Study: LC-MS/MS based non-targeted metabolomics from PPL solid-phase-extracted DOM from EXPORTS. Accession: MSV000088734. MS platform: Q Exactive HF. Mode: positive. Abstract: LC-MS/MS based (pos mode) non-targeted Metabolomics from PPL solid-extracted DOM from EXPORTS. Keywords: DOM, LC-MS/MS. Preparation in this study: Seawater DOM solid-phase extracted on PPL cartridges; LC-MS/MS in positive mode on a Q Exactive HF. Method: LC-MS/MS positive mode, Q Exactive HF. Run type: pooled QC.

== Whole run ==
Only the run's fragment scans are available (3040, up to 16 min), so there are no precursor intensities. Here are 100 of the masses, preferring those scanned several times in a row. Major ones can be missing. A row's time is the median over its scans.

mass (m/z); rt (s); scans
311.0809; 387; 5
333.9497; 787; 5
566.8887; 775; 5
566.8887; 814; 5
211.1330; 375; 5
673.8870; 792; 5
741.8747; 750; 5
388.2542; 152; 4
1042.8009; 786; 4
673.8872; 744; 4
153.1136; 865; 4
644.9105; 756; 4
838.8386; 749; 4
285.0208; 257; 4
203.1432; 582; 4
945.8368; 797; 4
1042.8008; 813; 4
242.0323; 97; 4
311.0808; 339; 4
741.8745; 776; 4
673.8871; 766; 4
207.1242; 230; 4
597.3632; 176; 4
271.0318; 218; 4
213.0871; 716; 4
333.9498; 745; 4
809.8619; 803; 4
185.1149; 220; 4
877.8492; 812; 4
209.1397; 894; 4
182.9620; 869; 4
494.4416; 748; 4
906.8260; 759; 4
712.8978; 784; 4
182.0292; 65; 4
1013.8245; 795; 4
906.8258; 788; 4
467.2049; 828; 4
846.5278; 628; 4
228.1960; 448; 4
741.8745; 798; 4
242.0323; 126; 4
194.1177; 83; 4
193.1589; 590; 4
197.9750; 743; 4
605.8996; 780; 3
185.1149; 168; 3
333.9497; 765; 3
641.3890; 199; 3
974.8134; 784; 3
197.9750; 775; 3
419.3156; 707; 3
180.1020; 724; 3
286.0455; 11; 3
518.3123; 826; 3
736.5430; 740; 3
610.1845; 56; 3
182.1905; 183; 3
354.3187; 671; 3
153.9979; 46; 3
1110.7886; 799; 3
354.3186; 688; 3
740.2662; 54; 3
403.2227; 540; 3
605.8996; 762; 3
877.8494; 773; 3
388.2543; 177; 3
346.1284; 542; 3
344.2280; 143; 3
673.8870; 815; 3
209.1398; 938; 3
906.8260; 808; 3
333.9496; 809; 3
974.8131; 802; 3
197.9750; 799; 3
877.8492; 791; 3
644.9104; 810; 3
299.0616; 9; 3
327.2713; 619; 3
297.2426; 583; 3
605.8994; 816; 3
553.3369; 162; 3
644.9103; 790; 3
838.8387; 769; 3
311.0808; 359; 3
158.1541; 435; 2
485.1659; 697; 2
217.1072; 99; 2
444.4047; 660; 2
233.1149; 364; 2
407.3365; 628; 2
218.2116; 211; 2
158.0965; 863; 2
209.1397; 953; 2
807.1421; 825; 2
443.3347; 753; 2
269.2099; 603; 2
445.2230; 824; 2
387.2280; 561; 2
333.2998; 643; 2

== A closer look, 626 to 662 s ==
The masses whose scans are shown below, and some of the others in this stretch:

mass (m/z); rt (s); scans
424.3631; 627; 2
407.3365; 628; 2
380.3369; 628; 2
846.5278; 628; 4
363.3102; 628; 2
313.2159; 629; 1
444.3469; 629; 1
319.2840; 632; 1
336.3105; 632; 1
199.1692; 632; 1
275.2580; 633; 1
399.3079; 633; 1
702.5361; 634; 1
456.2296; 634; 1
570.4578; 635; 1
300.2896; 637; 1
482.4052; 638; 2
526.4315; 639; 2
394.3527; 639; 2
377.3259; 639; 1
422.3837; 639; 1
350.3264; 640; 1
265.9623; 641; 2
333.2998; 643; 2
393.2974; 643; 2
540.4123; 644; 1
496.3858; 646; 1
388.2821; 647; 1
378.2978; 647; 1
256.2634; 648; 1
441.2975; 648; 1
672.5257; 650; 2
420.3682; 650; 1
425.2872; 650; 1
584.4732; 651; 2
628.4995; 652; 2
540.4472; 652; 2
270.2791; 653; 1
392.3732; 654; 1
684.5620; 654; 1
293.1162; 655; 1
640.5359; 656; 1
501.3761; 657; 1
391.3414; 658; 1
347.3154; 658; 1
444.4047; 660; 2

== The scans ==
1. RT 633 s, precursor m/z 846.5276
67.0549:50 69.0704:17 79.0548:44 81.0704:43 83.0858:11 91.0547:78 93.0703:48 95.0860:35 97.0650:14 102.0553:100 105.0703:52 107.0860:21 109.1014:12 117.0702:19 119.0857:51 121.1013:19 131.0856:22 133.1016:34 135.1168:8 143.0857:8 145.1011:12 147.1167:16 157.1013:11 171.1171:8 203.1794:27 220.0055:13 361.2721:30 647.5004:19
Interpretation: No formula scored well. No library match.

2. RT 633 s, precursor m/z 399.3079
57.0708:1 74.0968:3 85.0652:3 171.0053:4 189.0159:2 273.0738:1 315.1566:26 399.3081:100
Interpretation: Best ion formula, uncertain: C21H44NaO5+. Another ion of the same compound would help confirm this.

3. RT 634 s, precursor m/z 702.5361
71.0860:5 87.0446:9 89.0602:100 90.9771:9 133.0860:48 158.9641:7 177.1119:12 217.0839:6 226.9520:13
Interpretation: Fragment formulas: 177.1119 C8H17O4+, 133.0860 C6H13O3+, 89.0602 C4H9O2+. Tentatively CCCCCCCCCCCCCOCCOCCOCCOCCOCCOCCOCCOCCOCCOCCOCCO or a related isomer (C35H72O12, [M+NH4]+). Class: Organooxygen compounds.

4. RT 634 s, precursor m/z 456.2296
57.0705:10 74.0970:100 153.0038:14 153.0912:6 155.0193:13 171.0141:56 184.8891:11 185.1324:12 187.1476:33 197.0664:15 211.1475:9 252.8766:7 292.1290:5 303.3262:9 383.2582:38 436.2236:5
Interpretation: No formula scored well. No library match.

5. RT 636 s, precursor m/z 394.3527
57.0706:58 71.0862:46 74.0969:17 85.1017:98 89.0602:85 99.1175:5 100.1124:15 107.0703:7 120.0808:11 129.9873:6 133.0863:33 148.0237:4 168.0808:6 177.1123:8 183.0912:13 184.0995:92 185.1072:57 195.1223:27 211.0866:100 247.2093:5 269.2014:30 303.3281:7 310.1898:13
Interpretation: Fragments: 85.1017 C6H13+, 57.0706 C4H9+. Best ion formula, uncertain: C21H48NO5+.
Structure candidates for C21H44O5 [M+NH4]+, most likely first:
2-[2-[2-(2-tridecoxyethoxy)ethoxy]ethoxy]ethanol, CCCCCCCCCCCCCOCCOCCOCCOCCO: 0.49
something else: 0.51

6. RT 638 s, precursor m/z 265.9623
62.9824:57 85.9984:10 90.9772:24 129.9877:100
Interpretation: Likely inorganic or metal-containing ion.

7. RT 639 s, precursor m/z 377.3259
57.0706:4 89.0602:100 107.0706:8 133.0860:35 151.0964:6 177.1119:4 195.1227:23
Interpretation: Assigned product ions: 195.1227 C8H19O5+, 151.0964 C6H15O4+, 107.0706 C4H11O3+, 57.0706 C4H9+. Tentatively 2-[2-[2-(2-tridecoxyethoxy)ethoxy]ethoxy]ethanol, CCCCCCCCCCCCCOCCOCCOCCOCCO or a related isomer (C21H44O5, [M+H]+). Class: Organooxygen compounds.

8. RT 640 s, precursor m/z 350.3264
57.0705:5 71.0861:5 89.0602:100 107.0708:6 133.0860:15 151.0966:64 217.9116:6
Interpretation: Fragment formulas: 151.0966 C6H15O4+, 107.0708 C4H11O3+, 71.0861 C5H11+. Tentatively 2-[2-(2-tridecoxyethoxy)ethoxy]ethanol, CCCCCCCCCCCCCOCCOCCOCCO or a related isomer (C19H40O4, [M+NH4]+). Class: Organooxygen compounds.

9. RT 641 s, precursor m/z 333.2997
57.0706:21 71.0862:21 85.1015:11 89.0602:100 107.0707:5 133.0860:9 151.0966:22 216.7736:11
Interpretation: Elutes with scan 8, and together they fit one molecule, C19H40O4, as [M+NH4]+ there and [M+H]+ here. Assigned ions: 151.0966 C6H15O4+, 85.1015 C6H13+, 71.0862 C5H11+, 57.0706 C4H9+. Tentatively 2-[2-(2-tridecoxyethoxy)ethoxy]ethanol, CCCCCCCCCCCCCOCCOCCOCCO or a related isomer (C19H40O4, [M+H]+). Class: Organooxygen compounds.

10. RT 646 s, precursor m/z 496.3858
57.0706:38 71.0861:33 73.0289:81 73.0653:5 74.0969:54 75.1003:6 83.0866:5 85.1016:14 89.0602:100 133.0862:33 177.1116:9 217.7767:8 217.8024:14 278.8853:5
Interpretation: No formula scored well. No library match.

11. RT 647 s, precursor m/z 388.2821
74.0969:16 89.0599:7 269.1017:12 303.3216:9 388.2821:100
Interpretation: Best ion formula, uncertain: C19H43KNO4+. Another ion of the same compound would help confirm this.

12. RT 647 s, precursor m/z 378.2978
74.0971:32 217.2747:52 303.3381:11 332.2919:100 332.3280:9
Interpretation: Best ion formula, uncertain: C21H41NNaO3+.

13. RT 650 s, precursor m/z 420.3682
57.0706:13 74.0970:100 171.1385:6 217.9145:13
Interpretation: Assigned product ions: 171.1385 C10H19O2+, 57.0706 C4H9+. Best ion formula, uncertain: C23H50NO5+.

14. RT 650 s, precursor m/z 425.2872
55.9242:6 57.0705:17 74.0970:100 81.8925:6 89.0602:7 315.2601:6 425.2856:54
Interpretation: No formula scored well. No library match.

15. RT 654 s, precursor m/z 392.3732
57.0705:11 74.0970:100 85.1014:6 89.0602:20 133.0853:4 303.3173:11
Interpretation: Best ion formula, uncertain: C22H50NO4+. Class: Organooxygen compounds. This scan alone may not settle the call.

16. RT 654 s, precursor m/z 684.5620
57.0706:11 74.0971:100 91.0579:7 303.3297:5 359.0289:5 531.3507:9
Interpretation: No formula scored well. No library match.

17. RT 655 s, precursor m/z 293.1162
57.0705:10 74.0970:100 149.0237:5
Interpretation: Tentative formulas, best first: C11H21N2O5S+, score 0.52; C14H18ClN4O+, score 0.10. If right, neutral C11H20N2O5S, [M+H]+. Assuming C11H21N2O5S+: fragment formulas: 149.0237 C8H5O3+, 74.0970 C4H12N+, 57.0705 C4H9+. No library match.

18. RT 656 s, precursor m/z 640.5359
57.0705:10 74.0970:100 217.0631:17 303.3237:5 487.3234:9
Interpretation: No formula scored well. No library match.

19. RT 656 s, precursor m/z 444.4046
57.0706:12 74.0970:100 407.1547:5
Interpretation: Fragment formulas: 74.0970 C4H12N+, 57.0706 C4H9+. Best ion formula, uncertain: C26H54NO4+.

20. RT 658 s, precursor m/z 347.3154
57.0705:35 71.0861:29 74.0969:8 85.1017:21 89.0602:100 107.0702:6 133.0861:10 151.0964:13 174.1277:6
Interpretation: Assigned ions: 151.0964 C6H15O4+, 85.1017 C6H13+, 71.0861 C5H11+, 57.0705 C4H9+. [M+H]+ of C20H42O4; probably 2-[2-(2-tetradecoxyethoxy)ethoxy]ethanol, CCCCCCCCCCCCCCOCCOCCOCCO or a near isomer. Class: Organooxygen compounds.

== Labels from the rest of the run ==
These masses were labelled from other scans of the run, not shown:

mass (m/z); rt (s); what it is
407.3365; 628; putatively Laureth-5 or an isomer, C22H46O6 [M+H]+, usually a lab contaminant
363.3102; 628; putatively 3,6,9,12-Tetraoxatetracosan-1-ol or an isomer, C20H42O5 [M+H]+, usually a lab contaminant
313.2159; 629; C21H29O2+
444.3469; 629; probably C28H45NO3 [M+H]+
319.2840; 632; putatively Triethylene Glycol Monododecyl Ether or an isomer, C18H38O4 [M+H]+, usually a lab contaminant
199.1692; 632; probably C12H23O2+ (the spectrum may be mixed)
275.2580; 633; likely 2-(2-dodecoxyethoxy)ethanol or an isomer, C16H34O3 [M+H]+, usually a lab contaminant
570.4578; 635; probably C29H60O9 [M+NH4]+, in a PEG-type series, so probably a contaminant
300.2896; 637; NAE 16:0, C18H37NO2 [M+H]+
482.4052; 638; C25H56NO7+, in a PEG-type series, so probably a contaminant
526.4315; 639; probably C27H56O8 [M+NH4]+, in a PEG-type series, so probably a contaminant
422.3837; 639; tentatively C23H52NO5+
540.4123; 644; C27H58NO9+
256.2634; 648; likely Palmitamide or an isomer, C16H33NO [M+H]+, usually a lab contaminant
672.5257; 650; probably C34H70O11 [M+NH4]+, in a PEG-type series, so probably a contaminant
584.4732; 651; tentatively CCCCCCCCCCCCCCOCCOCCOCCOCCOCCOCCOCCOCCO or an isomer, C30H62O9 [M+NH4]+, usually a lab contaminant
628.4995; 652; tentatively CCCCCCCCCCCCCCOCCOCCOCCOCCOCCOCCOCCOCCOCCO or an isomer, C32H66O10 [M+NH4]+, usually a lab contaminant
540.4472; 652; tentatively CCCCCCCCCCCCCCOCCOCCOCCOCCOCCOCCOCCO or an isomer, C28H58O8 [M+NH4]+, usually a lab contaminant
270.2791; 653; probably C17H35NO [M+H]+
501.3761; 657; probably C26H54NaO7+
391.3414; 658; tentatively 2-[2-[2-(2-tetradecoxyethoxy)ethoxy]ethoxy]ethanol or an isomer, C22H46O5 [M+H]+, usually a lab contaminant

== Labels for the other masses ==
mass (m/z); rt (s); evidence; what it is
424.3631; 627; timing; probably [M+NH4]+ of the molecule that gives 407.3365 (putatively Laureth-5 or an isomer), usually a lab contaminant
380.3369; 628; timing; probably [M+NH4]+ of the molecule that gives 363.3102 (putatively 3,6,9,12-Tetraoxatetracosan-1-ol or an isomer), usually a lab contaminant
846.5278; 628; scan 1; unlabelled
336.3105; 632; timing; probably [M+NH4]+ of the molecule that gives 319.2840 (putatively Triethylene Glycol Monododecyl Ether or an isomer), usually a lab contaminant
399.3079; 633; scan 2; tentatively C21H44NaO5+
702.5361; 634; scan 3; tentatively CCCCCCCCCCCCCOCCOCCOCCOCCOCCOCCOCCOCCOCCOCCOCCO or an isomer, C35H72O12 [M+NH4]+, usually a lab contaminant
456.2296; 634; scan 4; unlabelled
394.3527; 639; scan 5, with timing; probably [M+NH4]+ of the molecule that gives 377.3259 (C21H44O5), usually a lab contaminant
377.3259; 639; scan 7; tentatively 2-[2-[2-(2-tridecoxyethoxy)ethoxy]ethoxy]ethanol or an isomer, C21H44O5 [M+H]+, usually a lab contaminant
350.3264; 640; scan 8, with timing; probably [M+NH4]+ of the molecule that gives 333.2998 (tentatively 2-[2-(2-tridecoxyethoxy)ethoxy]ethanol or an isomer), usually a lab contaminant
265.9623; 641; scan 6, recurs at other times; probably an inorganic or metal-containing ion (perhaps background, or a peak's tail)
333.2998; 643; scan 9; tentatively 2-[2-(2-tridecoxyethoxy)ethoxy]ethanol or an isomer, C19H40O4 [M+H]+, usually a lab contaminant
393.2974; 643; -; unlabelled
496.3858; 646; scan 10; unlabelled
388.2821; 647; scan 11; tentatively C19H43KNO4+
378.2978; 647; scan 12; tentatively C21H41NNaO3+
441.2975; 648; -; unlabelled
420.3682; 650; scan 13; tentatively C23H50NO5+
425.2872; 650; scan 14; unlabelled
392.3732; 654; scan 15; tentatively C22H50NO4+, in a PEG-type series, so probably a contaminant
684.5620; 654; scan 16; unlabelled
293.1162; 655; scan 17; unlabelled
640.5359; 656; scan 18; unlabelled
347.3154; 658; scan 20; likely 2-[2-(2-tetradecoxyethoxy)ethoxy]ethanol or an isomer, C20H42O4 [M+H]+, usually a lab contaminant
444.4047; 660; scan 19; tentatively C26H54NO4+

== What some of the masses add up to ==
- At 628 s, 2 masses probably come from one molecule, putatively Laureth-5 or an isomer (C22H46O6), usually a lab contaminant: 407.3365 [M+H]+ and 424.3631 [M+NH4]+.
- At 628 s, 2 masses probably come from one molecule, putatively 3,6,9,12-Tetraoxatetracosan-1-ol or an isomer (C20H42O5), usually a lab contaminant: 363.3102 [M+H]+ and 380.3369 [M+NH4]+.
- At 632 s, 2 masses probably come from one molecule, putatively Triethylene Glycol Monododecyl Ether or an isomer (C18H38O4), usually a lab contaminant: 319.2840 [M+H]+ and 336.3105 [M+NH4]+.
- At 639 s, 2 masses probably come from one molecule, tentatively 2-[2-[2-(2-tridecoxyethoxy)ethoxy]ethoxy]ethanol or an isomer (C21H44O5), usually a lab contaminant: 377.3259 [M+H]+ and 394.3527 [M+NH4]+.
- At 643 s, 2 masses probably come from one molecule, tentatively 2-[2-(2-tridecoxyethoxy)ethoxy]ethanol or an isomer (C19H40O4), usually a lab contaminant: 333.2998 [M+H]+ and 350.3264 [M+NH4]+.